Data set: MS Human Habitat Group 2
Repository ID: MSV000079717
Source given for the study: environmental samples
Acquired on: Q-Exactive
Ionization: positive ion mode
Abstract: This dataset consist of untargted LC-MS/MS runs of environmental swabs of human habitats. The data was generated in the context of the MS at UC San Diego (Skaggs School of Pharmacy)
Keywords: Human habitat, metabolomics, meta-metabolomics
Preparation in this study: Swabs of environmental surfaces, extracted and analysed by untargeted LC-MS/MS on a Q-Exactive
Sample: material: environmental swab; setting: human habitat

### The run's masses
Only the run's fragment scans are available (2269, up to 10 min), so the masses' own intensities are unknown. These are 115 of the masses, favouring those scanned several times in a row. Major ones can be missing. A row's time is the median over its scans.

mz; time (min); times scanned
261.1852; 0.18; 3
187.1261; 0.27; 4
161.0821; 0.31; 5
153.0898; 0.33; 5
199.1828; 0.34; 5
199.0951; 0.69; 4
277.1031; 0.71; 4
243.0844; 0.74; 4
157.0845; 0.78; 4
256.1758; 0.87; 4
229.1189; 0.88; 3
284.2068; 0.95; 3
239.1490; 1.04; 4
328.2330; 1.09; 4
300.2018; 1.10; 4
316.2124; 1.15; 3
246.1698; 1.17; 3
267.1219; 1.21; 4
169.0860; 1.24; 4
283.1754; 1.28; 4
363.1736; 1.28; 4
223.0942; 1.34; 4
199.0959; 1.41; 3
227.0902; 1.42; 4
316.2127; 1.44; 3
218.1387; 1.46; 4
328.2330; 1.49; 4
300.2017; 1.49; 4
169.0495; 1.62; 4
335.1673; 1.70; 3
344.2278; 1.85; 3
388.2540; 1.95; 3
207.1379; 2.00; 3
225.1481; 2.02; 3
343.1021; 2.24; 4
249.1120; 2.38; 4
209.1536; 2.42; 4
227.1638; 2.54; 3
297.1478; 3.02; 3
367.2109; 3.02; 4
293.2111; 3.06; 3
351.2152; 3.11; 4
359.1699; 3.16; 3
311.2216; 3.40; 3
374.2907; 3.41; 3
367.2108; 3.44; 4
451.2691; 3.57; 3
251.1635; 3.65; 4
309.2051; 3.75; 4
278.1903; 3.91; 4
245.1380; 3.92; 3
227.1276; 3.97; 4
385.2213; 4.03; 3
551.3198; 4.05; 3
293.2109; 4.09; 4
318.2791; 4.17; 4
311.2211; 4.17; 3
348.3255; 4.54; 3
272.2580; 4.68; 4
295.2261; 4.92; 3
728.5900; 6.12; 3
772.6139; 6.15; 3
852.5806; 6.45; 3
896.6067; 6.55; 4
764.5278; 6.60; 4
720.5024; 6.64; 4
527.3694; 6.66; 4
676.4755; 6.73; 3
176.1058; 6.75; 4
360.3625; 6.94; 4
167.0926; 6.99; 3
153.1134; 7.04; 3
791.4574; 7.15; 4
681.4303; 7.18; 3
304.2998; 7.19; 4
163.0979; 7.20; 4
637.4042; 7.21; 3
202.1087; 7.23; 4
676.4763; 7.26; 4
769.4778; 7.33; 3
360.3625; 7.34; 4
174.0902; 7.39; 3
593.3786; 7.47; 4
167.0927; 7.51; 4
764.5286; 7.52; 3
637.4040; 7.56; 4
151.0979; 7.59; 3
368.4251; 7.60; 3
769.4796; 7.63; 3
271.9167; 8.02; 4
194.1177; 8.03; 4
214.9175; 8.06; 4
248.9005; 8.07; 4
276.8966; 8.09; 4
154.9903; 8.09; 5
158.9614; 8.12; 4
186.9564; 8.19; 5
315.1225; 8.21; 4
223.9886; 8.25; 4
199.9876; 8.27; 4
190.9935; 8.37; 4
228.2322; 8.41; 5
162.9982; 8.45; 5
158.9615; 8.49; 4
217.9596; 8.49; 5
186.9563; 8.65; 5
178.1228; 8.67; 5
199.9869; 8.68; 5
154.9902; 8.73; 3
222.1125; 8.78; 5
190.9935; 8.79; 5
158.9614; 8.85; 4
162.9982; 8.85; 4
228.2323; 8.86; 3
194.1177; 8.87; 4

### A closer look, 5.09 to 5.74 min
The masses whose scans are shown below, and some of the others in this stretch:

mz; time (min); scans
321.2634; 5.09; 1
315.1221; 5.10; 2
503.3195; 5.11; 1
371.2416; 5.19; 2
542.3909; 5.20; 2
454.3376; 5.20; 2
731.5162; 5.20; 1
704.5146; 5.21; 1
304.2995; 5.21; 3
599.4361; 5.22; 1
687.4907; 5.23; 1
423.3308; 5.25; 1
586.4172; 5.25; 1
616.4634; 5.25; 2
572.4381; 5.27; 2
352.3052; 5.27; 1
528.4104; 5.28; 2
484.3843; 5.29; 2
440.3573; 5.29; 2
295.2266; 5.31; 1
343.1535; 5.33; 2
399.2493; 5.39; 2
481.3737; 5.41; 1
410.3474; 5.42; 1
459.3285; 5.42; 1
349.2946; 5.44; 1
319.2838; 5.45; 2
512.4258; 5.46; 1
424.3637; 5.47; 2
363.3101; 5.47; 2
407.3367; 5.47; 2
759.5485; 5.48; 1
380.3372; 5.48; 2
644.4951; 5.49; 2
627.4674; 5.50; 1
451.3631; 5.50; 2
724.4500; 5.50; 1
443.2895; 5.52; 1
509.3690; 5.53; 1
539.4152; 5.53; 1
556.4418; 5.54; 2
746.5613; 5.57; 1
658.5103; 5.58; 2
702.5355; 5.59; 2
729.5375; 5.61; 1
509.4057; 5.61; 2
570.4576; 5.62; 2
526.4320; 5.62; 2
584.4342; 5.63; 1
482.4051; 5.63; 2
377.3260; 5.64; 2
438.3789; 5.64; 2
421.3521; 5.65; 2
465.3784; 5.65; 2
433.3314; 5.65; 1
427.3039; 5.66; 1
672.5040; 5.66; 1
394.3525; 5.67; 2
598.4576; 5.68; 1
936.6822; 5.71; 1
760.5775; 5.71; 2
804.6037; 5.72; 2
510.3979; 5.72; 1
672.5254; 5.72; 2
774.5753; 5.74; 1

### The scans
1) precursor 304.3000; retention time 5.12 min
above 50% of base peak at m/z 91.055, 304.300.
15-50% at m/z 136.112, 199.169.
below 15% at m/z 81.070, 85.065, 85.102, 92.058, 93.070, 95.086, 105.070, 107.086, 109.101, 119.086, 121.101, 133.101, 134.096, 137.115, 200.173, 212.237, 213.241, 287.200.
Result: C21H38N+; most likely C21H38N as [M]+. No structure assigned. Likely class: Benzene and substituted derivatives.
Fragment ions:
  304.300 C21H38N+ precursor
  212.237 C14H30N+ (loss of C7H8)
  136.112 C9H14N+
  119.086 C9H11+
  95.086 C7H11+
  91.055 C7H7+
  85.102 C6H13+
  81.070 C6H9+

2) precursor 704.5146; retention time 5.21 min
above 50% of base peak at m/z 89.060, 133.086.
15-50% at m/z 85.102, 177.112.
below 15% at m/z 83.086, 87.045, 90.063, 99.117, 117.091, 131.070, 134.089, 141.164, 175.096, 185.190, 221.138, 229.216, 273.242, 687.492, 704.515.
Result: Tentatively CCCCCCCCCCOCCOCCOCCOCCOCCOCCOCCOCCOCCOCCOCCOCCO or a related isomer (C34H70O13, [M+NH4]+). Likely class: Organooxygen compounds.
Fragment ions:
  704.515 C34H74NO13+ precursor
  273.242 C16H33O3+
  229.216 C14H29O2+
  177.112 C8H17O4+
  117.091 C6H13O2+
  89.060 C4H9O2+
  87.045 C4H7O2+
  85.102 C6H13+

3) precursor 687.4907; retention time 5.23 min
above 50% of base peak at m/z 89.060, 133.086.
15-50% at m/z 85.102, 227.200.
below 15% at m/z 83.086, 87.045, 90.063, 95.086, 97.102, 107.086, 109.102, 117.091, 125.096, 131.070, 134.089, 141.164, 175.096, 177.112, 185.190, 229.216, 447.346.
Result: Elutes with scan 2, and the two masses fit one molecule, C34H70O13, as [M+NH4]+ there and [M+H]+ here. Tentatively CCCCCCCCCCOCCOCCOCCOCCOCCOCCOCCOCCOCCOCCOCCOCCO or a related isomer (C34H70O13, [M+H]+).
Fragment ions:
  227.200 C14H27O2+
  177.112 C8H17O4+
  117.091 C6H13O2+
  89.060 C4H9O2+
  87.045 C4H7O2+
  85.102 C6H13+

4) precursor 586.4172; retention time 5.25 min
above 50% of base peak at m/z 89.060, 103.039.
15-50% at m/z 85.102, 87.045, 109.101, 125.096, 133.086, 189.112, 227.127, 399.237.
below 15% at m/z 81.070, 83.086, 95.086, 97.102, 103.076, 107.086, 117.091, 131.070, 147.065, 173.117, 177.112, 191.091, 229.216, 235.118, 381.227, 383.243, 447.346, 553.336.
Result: [M+NH4]+ of C28H56O11; best candidate, uncertain: CCCCCCCCCC(=O)OCCOCCOCCOCCOCCOCCOCCOCCOCCO. This scan alone may not settle the call.
Fragment ions:
  235.118 C10H19O6+
  229.216 C14H29O2+
  227.127 C12H19O4+
  191.091 C8H15O5+
  189.112 C9H17O4+
  177.112 C8H17O4+
  173.117 C9H17O3+
  147.065 C6H11O4+
  131.070 C6H11O3+
  125.096 C8H13O+
  117.091 C6H13O2+
  109.101 C8H13+
  107.086 C8H11+
  103.076 C5H11O2+
  103.039 C4H7O3+
  97.102 C7H13+
  95.086 C7H11+
  89.060 C4H9O2+
  87.045 C4H7O2+
  85.102 C6H13+
  83.086 C6H11+
  81.070 C6H9+
Candidates for C28H56O11 [M+NH4]+, with the chance of each:
  CCCCCCCCCC(=O)OCCOCCOCCOCCOCCOCCOCCOCCOCCO (0.55)
  none of these (0.45)

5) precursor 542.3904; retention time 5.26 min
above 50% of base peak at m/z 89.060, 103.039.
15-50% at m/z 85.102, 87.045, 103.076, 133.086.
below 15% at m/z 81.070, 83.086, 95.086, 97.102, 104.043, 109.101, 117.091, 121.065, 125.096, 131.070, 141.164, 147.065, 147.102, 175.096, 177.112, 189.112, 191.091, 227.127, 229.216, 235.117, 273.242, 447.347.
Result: Tentatively CCCCCCCCCCOCCOCCOCCOCCOCCOCCOCCOCC(=O)O or a related isomer (C26H52O10, [M+NH4]+).
Fragment ions:
  273.242 C16H33O3+
  235.117 C10H19O6+
  229.216 C14H29O2+
  227.127 C12H19O4+
  191.091 C8H15O5+
  189.112 C9H17O4+
  177.112 C8H17O4+
  175.096 C8H15O4+
  147.102 C7H15O3+
  147.065 C6H11O4+
  141.164 C10H21+
  131.070 C6H11O3+
  125.096 C8H13O+
  121.065 C8H9O+
  117.091 C6H13O2+
  109.101 C8H13+
  103.076 C5H11O2+
  103.039 C4H7O3+
  97.102 C7H13+
  95.086 C7H11+
  89.060 C4H9O2+
  87.045 C4H7O2+
  85.102 C6H13+
  83.086 C6H11+
  81.070 C6H9+

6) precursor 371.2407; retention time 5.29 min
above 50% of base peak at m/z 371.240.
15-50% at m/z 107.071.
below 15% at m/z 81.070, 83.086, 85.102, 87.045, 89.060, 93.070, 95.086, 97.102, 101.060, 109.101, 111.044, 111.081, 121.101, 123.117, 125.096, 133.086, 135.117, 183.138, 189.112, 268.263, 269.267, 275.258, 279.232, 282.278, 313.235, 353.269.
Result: Small ions: 135.117 C10H15+, 123.117 C9H15+, 121.101 C9H13+, 111.081 C7H11O+, 111.044 C6H7O2+, 109.101 C8H13+, 107.071 C4H11O3+, 101.060 C5H9O2+, 97.102 C7H13+, 95.086 C7H11+, 93.070 C7H9+, 89.060 C4H9O2+, 87.045 C4H7O2+, 85.102 C6H13+, 83.086 C6H11+, 81.070 C6H9+.

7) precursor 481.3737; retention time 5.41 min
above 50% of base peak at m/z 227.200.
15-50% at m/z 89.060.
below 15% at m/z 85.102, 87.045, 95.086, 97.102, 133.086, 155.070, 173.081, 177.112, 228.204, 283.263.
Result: C25H53O8+; most likely C25H52O8 as [M+H]+. No structure assigned. Likely class: Organooxygen compounds.
Fragment ions:
  227.200 C14H27O2+
  173.081 C8H13O4+
  89.060 C4H9O2+
  85.102 C6H13+
Candidates for C25H52O8 [M+H]+, with the chance of each:
  CCCCCCCCCCCOCCOCCOCCOCCOCCOCCOCCO (0.33)
  none of these (0.67)

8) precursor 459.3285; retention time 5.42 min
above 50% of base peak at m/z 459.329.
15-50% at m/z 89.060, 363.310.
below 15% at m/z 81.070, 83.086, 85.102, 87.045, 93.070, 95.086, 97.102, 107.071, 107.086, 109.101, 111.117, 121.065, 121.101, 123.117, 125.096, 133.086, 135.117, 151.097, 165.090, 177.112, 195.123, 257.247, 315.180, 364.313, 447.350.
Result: Small ions: 109.101 C8H13+, 107.086 C8H11+, 107.071 C4H11O3+, 97.102 C7H13+, 95.086 C7H11+, 89.060 C4H9O2+, 85.102 C6H13+, 81.070 C6H9+.

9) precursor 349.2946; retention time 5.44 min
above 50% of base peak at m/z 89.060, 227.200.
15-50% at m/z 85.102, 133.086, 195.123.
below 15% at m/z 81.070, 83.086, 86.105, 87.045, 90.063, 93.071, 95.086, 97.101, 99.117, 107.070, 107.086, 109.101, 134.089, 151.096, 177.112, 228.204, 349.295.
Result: Best ion formula, uncertain: C19H41O5+.
Fragment ions:
  349.295 C19H41O5+ precursor
  195.123 C8H19O5+
  151.096 C6H15O4+
  107.070 C4H11O3+
  99.117 C7H15+
  87.045 C4H7O2+
  85.102 C6H13+

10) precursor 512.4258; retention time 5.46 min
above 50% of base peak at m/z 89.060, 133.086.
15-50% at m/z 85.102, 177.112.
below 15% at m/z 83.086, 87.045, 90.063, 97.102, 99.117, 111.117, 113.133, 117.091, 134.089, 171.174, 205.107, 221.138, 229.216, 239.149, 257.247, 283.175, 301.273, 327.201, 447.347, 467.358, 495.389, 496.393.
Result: Small ions: 117.091 C6H13O2+, 89.060 C4H9O2+, 87.045 C4H7O2+, 85.102 C6H13+.

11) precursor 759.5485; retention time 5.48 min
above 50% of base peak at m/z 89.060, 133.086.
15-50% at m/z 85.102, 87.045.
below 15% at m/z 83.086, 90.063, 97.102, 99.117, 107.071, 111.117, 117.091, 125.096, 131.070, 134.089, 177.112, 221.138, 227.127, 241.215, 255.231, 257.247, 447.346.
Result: C38H79O14+; most likely C38H78O14 as [M+H]+. No structure assigned. Likely class: Organooxygen compounds.
Fragment ions:
  255.231 C16H31O2+
  177.112 C8H17O4+
  131.070 C6H11O3+
  117.091 C6H13O2+
  97.102 C7H13+
  89.060 C4H9O2+
  87.045 C4H7O2+
  85.102 C6H13+
Candidates for C38H78O14 [M+H]+, with the chance of each:
  CCCCCCCCCCCCOCCOCCOCCOCCOCCOCCOCCOCCOCCOCCOCCOCCOCCO (0.49)
  none of these (0.51)

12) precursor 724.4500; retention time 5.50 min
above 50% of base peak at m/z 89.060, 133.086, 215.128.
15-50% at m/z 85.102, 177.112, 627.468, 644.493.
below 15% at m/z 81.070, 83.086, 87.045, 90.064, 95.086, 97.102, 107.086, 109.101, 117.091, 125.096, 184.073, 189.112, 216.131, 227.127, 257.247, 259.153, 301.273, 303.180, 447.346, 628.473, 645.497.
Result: C32H70NO14S+; most likely C32H66O14S as [M+NH4]+. No structure assigned.
Fragment ions:
  627.468 C32H67O11+ (loss of H3NO3S)
  303.180 C15H27O6+
  301.273 C18H37O3+
  259.153 C13H23O5+
  257.247 C16H33O2+
  227.127 C12H19O4+
  215.128 C11H19O4+
  189.112 C9H17O4+
  177.112 C8H17O4+
  125.096 C8H13O+
  117.091 C6H13O2+
  109.101 C8H13+
  107.086 C8H11+
  97.102 C7H13+
  95.086 C7H11+
  89.060 C4H9O2+
  87.045 C4H7O2+
  85.102 C6H13+
  83.086 C6H11+
  81.070 C6H9+
Candidates for C32H66O14S [M+NH4]+, with the chance of each:
  CCCCCCCCCCCCOCCOCCOCCOCCOCCOCCOCCOCCOCCOCCOS(=O)(=O)O (0.44)
  none of these (0.56)

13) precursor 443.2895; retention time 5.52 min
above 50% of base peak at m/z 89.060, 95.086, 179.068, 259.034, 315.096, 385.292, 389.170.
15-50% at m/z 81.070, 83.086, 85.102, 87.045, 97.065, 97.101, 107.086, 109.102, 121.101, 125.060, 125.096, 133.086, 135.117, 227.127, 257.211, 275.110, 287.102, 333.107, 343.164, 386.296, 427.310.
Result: Small ions: 135.117 C10H15+, 125.060 C7H9O2+, 121.101 C9H13+, 109.102 C8H13+, 107.086 C8H11+, 97.101 C7H13+, 97.065 C6H9O+, 95.086 C7H11+, 89.060 C4H9O2+, 87.045 C4H7O2+, 85.102 C6H13+, 83.086 C6H11+, 81.070 C6H9+.

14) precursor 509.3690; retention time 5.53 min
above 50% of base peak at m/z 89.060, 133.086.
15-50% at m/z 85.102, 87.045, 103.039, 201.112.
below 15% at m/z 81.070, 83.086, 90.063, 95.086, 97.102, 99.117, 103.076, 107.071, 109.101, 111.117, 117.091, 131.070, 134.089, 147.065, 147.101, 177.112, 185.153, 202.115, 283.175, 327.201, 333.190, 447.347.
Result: Best ion formula, uncertain: C26H53O9+.
Fragment ions:
  201.112 C10H17O4+
  177.112 C8H17O4+
  131.070 C6H11O3+
  117.091 C6H13O2+
  111.117 C8H15+
  103.076 C5H11O2+
  103.039 C4H7O3+
  97.102 C7H13+
  89.060 C4H9O2+
  87.045 C4H7O2+
  85.102 C6H13+
  83.086 C6H11+

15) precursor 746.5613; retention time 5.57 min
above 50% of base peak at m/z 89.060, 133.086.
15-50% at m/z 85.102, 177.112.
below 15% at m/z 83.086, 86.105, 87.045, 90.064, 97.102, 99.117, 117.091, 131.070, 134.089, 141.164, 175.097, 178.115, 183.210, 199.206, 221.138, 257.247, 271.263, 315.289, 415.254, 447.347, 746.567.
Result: Tentatively CCCCCCCCCCCCCOCCOCCOCCOCCOCCOCCOCCOCCOCCOCCOCCOCCO or a related isomer (C37H76O13, [M+NH4]+).
Fragment ions:
  746.567 C37H80NO13+ precursor
  257.247 C16H33O2+
  221.138 C10H21O5+
  177.112 C8H17O4+
  131.070 C6H11O3+
  117.091 C6H13O2+
  99.117 C7H15+
  89.060 C4H9O2+
  87.045 C4H7O2+
  85.102 C6H13+
Candidates for C37H76O13 [M+NH4]+, with the chance of each:
  CCCCCCCCCCCCCOCCOCCOCCOCCOCCOCCOCCOCCOCCOCCOCCOCCO (0.37)
  CC(C)CCCCCCCCCCOCCOCCOCCOCCOCCOCCOCCOCCOCCOCCOCCOCCO (0.04)
  none of these (0.59)

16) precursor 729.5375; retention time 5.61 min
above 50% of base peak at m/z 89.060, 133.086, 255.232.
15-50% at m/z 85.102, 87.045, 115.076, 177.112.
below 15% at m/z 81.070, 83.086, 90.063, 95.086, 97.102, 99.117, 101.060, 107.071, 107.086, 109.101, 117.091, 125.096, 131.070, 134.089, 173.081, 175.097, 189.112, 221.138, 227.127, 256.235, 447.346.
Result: Comes out with scan 15, and the two masses fit one molecule, C37H76O13, as [M+NH4]+ there and [M+H]+ here. So this ion is probably C37H77O13+.
Fragment ions:
  255.232 C16H31O2+
  227.127 C12H19O4+
  177.112 C8H17O4+
  131.070 C6H11O3+
  125.096 C8H13O+
  117.091 C6H13O2+
  115.076 C6H11O2+
  97.102 C7H13+
  89.060 C4H9O2+
  87.045 C4H7O2+
  85.102 C6H13+
  83.086 C6H11+

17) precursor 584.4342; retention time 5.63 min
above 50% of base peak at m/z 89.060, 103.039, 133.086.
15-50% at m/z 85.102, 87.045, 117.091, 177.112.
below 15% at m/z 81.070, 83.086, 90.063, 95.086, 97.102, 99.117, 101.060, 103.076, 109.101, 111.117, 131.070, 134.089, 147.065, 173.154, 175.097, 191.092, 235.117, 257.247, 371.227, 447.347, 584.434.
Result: Tentatively CCCCCCCCCCCCCOCCOCCOCCOCCOCCOCCOCCOCC(=O)O or a related isomer (C29H58O10, [M+NH4]+). Likely class: Carboxylic acids and derivatives.
Fragment ions:
  584.434 C29H62NO10+ precursor
  371.227 C16H35O9+
  235.117 C10H19O6+
  177.112 C8H17O4+
  173.154 C10H21O2+
  147.065 C6H11O4+
  131.070 C6H11O3+
  117.091 C6H13O2+
  111.117 C8H15+
  109.101 C8H13+
  103.076 C5H11O2+
  103.039 C4H7O3+
  101.060 C5H9O2+
  99.117 C7H15+
  97.102 C7H13+
  95.086 C7H11+
  89.060 C4H9O2+
  87.045 C4H7O2+
  85.102 C6H13+
  83.086 C6H11+
  81.070 C6H9+
Candidates for C29H58O10 [M+NH4]+, with the chance of each:
  CCCCCCCCCCCCCOCCOCCOCCOCCOCCOCCOCCOCC(=O)O (0.41)
  none of these (0.59)

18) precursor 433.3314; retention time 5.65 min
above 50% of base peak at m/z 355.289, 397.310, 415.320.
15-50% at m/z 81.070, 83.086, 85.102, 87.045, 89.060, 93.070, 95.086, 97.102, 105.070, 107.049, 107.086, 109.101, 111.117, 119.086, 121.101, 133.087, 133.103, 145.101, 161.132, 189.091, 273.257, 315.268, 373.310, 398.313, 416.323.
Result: Best ion formula, uncertain: C27H45O4+.
Fragment ions:
  415.320 C27H43O3+ (loss of H2O)
  397.310 C27H41O2+ (loss of 2 H2O)
  373.310 C25H41O2+ (loss of C2H4O2)
  315.268 C22H35O+
  273.257 C20H33+
  189.091 C12H13O2+
  161.132 C12H17+
  145.101 C11H13+
  121.101 C9H13+
  119.086 C9H11+
  111.117 C8H15+
  109.101 C8H13+
  107.086 C8H11+
  107.049 C7H7O+
  105.070 C8H9+
  97.102 C7H13+
  95.086 C7H11+
  93.070 C7H9+
  87.045 C4H7O2+
  85.102 C6H13+
  83.086 C6H11+
  81.070 C6H9+

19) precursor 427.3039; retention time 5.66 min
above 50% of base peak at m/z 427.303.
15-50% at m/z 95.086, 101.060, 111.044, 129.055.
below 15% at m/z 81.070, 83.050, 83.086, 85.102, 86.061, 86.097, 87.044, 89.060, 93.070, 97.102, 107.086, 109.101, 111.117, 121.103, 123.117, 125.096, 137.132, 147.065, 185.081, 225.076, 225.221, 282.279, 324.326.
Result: Small ions: 137.132 C10H17+, 123.117 C9H15+, 111.117 C8H15+, 111.044 C6H7O2+, 109.101 C8H13+, 107.086 C8H11+, 101.060 C5H9O2+, 97.102 C7H13+, 95.086 C7H11+, 93.070 C7H9+, 89.060 C4H9O2+, 87.044 C4H7O2+, 86.097 C5H12N+, 86.061 C4H8NO+, 85.102 C6H13+, 83.086 C6H11+, 83.050 C5H7O+, 81.070 C6H9+.

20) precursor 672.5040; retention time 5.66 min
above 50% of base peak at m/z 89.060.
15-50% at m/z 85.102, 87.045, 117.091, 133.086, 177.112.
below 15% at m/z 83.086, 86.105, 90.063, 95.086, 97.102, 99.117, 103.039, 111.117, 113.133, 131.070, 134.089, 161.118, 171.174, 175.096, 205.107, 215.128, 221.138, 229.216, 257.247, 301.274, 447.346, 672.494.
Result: Ranked ion formulas (unconfirmed): C37H70NO9+, score 0.76. If C37H70NO9+: fragment formulas: 257.247 C16H33O2+, 229.216 C14H29O2+, 215.128 C11H19O4+, 205.107 C9H17O5+, 171.174 C11H23O+, 117.091 C6H13O2+, 113.133 C8H17+, 111.117 C8H15+, 99.117 C7H15+, 97.102 C7H13+, 87.045 C4H7O2+, 85.102 C6H13+, 83.086 C6H11+.

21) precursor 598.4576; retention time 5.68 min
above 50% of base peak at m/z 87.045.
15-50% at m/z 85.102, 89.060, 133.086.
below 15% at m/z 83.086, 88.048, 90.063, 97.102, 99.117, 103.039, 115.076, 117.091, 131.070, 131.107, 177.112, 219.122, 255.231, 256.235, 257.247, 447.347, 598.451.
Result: Small ions: 117.091 C6H13O2+, 115.076 C6H11O2+, 89.060 C4H9O2+, 87.045 C4H7O2+, 85.102 C6H13+.

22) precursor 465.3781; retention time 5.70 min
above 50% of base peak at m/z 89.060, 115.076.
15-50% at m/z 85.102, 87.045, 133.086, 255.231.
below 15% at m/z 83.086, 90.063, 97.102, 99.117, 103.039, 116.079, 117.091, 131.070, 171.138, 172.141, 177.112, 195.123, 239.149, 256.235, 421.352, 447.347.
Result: C25H53O7+; most likely C25H52O7 as [M+H]+. No structure assigned. Likely class: Organooxygen compounds. This scan alone may not settle the call.
Fragment ions:
  421.352 C23H49O6+ (loss of C2H4O)
  255.231 C16H31O2+
  239.149 C10H23O6+
  171.138 C10H19O2+
  115.076 C6H11O2+
  103.039 C4H7O3+
  87.045 C4H7O2+
  85.102 C6H13+

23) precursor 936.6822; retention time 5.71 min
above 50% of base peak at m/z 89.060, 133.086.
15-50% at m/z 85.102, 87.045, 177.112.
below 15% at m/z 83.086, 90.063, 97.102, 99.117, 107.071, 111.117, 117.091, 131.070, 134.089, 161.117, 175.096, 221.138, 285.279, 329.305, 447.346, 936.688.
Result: Tentatively CCCCCCCCCCCCCCOCCOCCOCCOCCOCCOCCOCCOCCOCCOCCOCCOCCOCCOCCOCCOCCO or a related isomer (C46H94O17, [M+NH4]+). Likely class: Organooxygen compounds.
Fragment ions:
  936.688 C46H98NO17+ precursor
  447.346 C28H47O4+
  285.279 C18H37O2+
  177.112 C8H17O4+
  131.070 C6H11O3+
  117.091 C6H13O2+
  97.102 C7H13+
  89.060 C4H9O2+
  87.045 C4H7O2+
  85.102 C6H13+
Candidates for C46H94O17 [M+NH4]+, with the chance of each:
  CCCCCCCCCCCCCCOCCOCCOCCOCCOCCOCCOCCOCCOCCOCCOCCOCCOCCOCCOCCOCCO (0.41)
  none of these (0.59)

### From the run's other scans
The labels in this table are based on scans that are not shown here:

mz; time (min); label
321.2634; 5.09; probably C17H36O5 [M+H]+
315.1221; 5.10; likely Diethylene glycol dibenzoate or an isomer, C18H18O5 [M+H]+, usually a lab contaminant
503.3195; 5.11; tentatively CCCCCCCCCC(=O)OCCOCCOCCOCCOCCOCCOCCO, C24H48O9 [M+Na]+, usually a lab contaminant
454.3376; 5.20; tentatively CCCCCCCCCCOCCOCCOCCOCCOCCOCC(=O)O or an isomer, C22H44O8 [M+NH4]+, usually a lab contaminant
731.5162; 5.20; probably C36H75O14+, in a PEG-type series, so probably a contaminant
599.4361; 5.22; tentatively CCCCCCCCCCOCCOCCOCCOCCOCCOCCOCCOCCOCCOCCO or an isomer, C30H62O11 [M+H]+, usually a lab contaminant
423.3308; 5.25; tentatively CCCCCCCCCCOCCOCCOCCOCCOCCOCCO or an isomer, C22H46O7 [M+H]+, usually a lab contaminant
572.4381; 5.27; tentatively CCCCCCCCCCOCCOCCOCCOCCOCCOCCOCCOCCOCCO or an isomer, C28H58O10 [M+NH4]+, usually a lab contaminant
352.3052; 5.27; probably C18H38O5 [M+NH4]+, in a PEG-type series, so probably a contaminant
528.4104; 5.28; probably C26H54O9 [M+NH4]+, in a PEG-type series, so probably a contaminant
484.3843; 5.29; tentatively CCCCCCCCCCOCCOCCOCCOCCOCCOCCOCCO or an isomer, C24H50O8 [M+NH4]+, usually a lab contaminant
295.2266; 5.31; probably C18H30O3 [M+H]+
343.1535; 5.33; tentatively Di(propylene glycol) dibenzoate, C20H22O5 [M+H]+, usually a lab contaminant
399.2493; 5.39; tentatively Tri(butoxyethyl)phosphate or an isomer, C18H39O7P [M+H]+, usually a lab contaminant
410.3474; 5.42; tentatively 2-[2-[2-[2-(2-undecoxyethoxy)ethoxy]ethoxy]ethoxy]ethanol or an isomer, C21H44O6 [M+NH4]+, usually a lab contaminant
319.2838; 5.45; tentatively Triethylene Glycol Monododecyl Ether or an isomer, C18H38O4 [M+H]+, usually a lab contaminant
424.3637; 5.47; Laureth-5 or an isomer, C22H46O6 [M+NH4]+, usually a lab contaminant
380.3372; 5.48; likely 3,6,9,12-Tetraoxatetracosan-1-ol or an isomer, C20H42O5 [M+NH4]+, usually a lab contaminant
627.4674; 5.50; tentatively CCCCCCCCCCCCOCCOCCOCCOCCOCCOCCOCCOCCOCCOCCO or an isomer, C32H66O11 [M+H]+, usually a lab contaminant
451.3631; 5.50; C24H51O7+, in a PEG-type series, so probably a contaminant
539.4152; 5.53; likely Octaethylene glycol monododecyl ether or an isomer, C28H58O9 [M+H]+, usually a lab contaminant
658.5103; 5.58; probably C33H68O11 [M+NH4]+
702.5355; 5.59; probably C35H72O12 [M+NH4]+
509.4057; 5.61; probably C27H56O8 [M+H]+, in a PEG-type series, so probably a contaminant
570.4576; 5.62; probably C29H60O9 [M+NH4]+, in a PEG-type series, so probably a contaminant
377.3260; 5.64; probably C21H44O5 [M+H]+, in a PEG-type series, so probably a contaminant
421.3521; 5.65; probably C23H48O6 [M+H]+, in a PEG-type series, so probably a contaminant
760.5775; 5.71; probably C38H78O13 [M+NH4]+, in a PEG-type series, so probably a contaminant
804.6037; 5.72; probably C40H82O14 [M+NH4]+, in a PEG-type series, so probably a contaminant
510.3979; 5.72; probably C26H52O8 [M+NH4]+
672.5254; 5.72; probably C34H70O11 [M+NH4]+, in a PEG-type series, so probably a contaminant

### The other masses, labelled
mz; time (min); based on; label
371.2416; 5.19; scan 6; not assigned
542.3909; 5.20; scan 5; tentatively CCCCCCCCCCOCCOCCOCCOCCOCCOCCOCCOCC(=O)O or an isomer, C26H52O10 [M+NH4]+, usually a lab contaminant
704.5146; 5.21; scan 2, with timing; probably [M+NH4]+ of the molecule that gives 687.4907 (C34H70O13), usually a lab contaminant
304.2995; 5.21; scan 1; probably C21H38N [M]+
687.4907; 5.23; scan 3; tentatively CCCCCCCCCCOCCOCCOCCOCCOCCOCCOCCOCCOCCOCCOCCOCCO or an isomer, C34H70O13 [M+H]+, usually a lab contaminant
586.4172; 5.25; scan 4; tentatively CCCCCCCCCC(=O)OCCOCCOCCOCCOCCOCCOCCOCCOCCO, C28H56O11 [M+NH4]+, usually a lab contaminant
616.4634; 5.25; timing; probably [M+NH4]+ of the molecule that gives 599.4361 (tentatively CCCCCCCCCCOCCOCCOCCOCCOCCOCCOCCOCCOCCOCCO or an isomer), usually a lab contaminant
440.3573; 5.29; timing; probably [M+NH4]+ of the molecule that gives 423.3308 (tentatively CCCCCCCCCCOCCOCCOCCOCCOCCOCCO or an isomer), usually a lab contaminant
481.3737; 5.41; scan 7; probably C25H52O8 [M+H]+
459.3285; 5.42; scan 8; not assigned
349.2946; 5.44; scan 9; tentatively C19H41O5+
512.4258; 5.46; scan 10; not assigned
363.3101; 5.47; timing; probably [M+H]+ of the molecule that gives 380.3372 (likely 3,6,9,12-Tetraoxatetracosan-1-ol or an isomer), usually a lab contaminant
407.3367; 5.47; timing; probably [M+H]+ of the molecule that gives 424.3637 (Laureth-5 or an isomer), usually a lab contaminant
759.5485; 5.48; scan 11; probably C38H78O14 [M+H]+, in a PEG-type series, so probably a contaminant
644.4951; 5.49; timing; probably [M+NH4]+ of the molecule that gives 627.4674 (tentatively CCCCCCCCCCCCOCCOCCOCCOCCOCCOCCOCCOCCOCCOCCO or an isomer), usually a lab contaminant
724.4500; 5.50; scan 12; probably C32H66O14S [M+NH4]+
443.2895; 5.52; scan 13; not assigned
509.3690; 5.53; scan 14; tentatively C26H53O9+
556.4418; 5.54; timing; probably [M+NH4]+ of the molecule that gives 539.4152 (likely Octaethylene glycol monododecyl ether or an isomer), usually a lab contaminant
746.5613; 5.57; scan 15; tentatively CCCCCCCCCCCCCOCCOCCOCCOCCOCCOCCOCCOCCOCCOCCOCCOCCO or an isomer, C37H76O13 [M+NH4]+, usually a lab contaminant
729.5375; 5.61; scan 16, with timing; probably [M+H]+ of the molecule that gives 746.5613 (C37H76O13), usually a lab contaminant
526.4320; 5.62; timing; probably [M+NH4]+ of the molecule that gives 509.4057 (C27H56O8), in a PEG-type series, so probably a contaminant
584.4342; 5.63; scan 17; tentatively CCCCCCCCCCCCCOCCOCCOCCOCCOCCOCCOCCOCC(=O)O or an isomer, C29H58O10 [M+NH4]+, usually a lab contaminant
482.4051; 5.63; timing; probably [M+NH4]+ of the molecule that gives 465.3784 (C25H52O7), in a PEG-type series, so probably a contaminant
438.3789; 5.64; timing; probably [M+NH4]+ of the molecule that gives 421.3521 (C23H48O6), in a PEG-type series, so probably a contaminant
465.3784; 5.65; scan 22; probably C25H52O7 [M+H]+, in a PEG-type series, so probably a contaminant
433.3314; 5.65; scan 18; tentatively C27H45O4+
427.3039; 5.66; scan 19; not assigned
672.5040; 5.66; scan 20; not assigned
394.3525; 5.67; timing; probably [M+NH4]+ of the molecule that gives 377.3260 (C21H44O5), in a PEG-type series, so probably a contaminant
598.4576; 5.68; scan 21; not assigned
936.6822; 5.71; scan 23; tentatively CCCCCCCCCCCCCCOCCOCCOCCOCCOCCOCCOCCOCCOCCOCCOCCOCCOCCOCCOCCOCCO or an isomer, C46H94O17 [M+NH4]+, usually a lab contaminant
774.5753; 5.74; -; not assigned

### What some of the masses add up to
- At 5.22 min, 2 masses probably come from one molecule, tentatively CCCCCCCCCCOCCOCCOCCOCCOCCOCCOCCOCCOCCOCCO or an isomer (C30H62O11), usually a lab contaminant: 599.4361 [M+H]+ and 616.4634 [M+NH4]+.
- At 5.23 min, 2 masses probably come from one molecule, tentatively CCCCCCCCCCOCCOCCOCCOCCOCCOCCOCCOCCOCCOCCOCCOCCO or an isomer (C34H70O13), usually a lab contaminant: 687.4907 [M+H]+ and 704.5146 [M+NH4]+.
- At 5.25 min, 2 masses probably come from one molecule, tentatively CCCCCCCCCCOCCOCCOCCOCCOCCOCCO or an isomer (C22H46O7), usually a lab contaminant: 423.3308 [M+H]+ and 440.3573 [M+NH4]+.
- At 5.47 min, 2 masses probably come from one molecule, Laureth-5 or an isomer (C22H46O6), usually a lab contaminant: 424.3637 [M+NH4]+ and 407.3367 [M+H]+.
- At 5.48 min, 2 masses probably come from one molecule, likely 3,6,9,12-Tetraoxatetracosan-1-ol or an isomer (C20H42O5), usually a lab contaminant: 380.3372 [M+NH4]+ and 363.3101 [M+H]+.
- At 5.50 min, 2 masses probably come from one molecule, tentatively CCCCCCCCCCCCOCCOCCOCCOCCOCCOCCOCCOCCOCCOCCO or an isomer (C32H66O11), usually a lab contaminant: 627.4674 [M+H]+ and 644.4951 [M+NH4]+.
- At 5.53 min, 2 masses probably come from one molecule, likely Octaethylene glycol monododecyl ether or an isomer (C28H58O9), usually a lab contaminant: 539.4152 [M+H]+ and 556.4418 [M+NH4]+.
- At 5.57 min, 2 masses probably come from one molecule, tentatively CCCCCCCCCCCCCOCCOCCOCCOCCOCCOCCOCCOCCOCCOCCOCCOCCO or an isomer (C37H76O13), usually a lab contaminant: 746.5613 [M+NH4]+ and 729.5375 [M+H]+.
- At 5.61 min, 2 masses probably come from one molecule, C27H56O8, in a PEG-type series, so probably a contaminant: 509.4057 [M+H]+ and 526.4320 [M+NH4]+.
- At 5.64 min, 2 masses probably come from one molecule, C21H44O5, in a PEG-type series, so probably a contaminant: 377.3260 [M+H]+ and 394.3525 [M+NH4]+.
- At 5.65 min, 2 masses probably come from one molecule, C23H48O6, in a PEG-type series, so probably a contaminant: 421.3521 [M+H]+ and 438.3789 [M+NH4]+.
- At 5.65 min, 2 masses probably come from one molecule, C25H52O7, in a PEG-type series, so probably a contaminant: 465.3784 [M+H]+ and 482.4051 [M+NH4]+.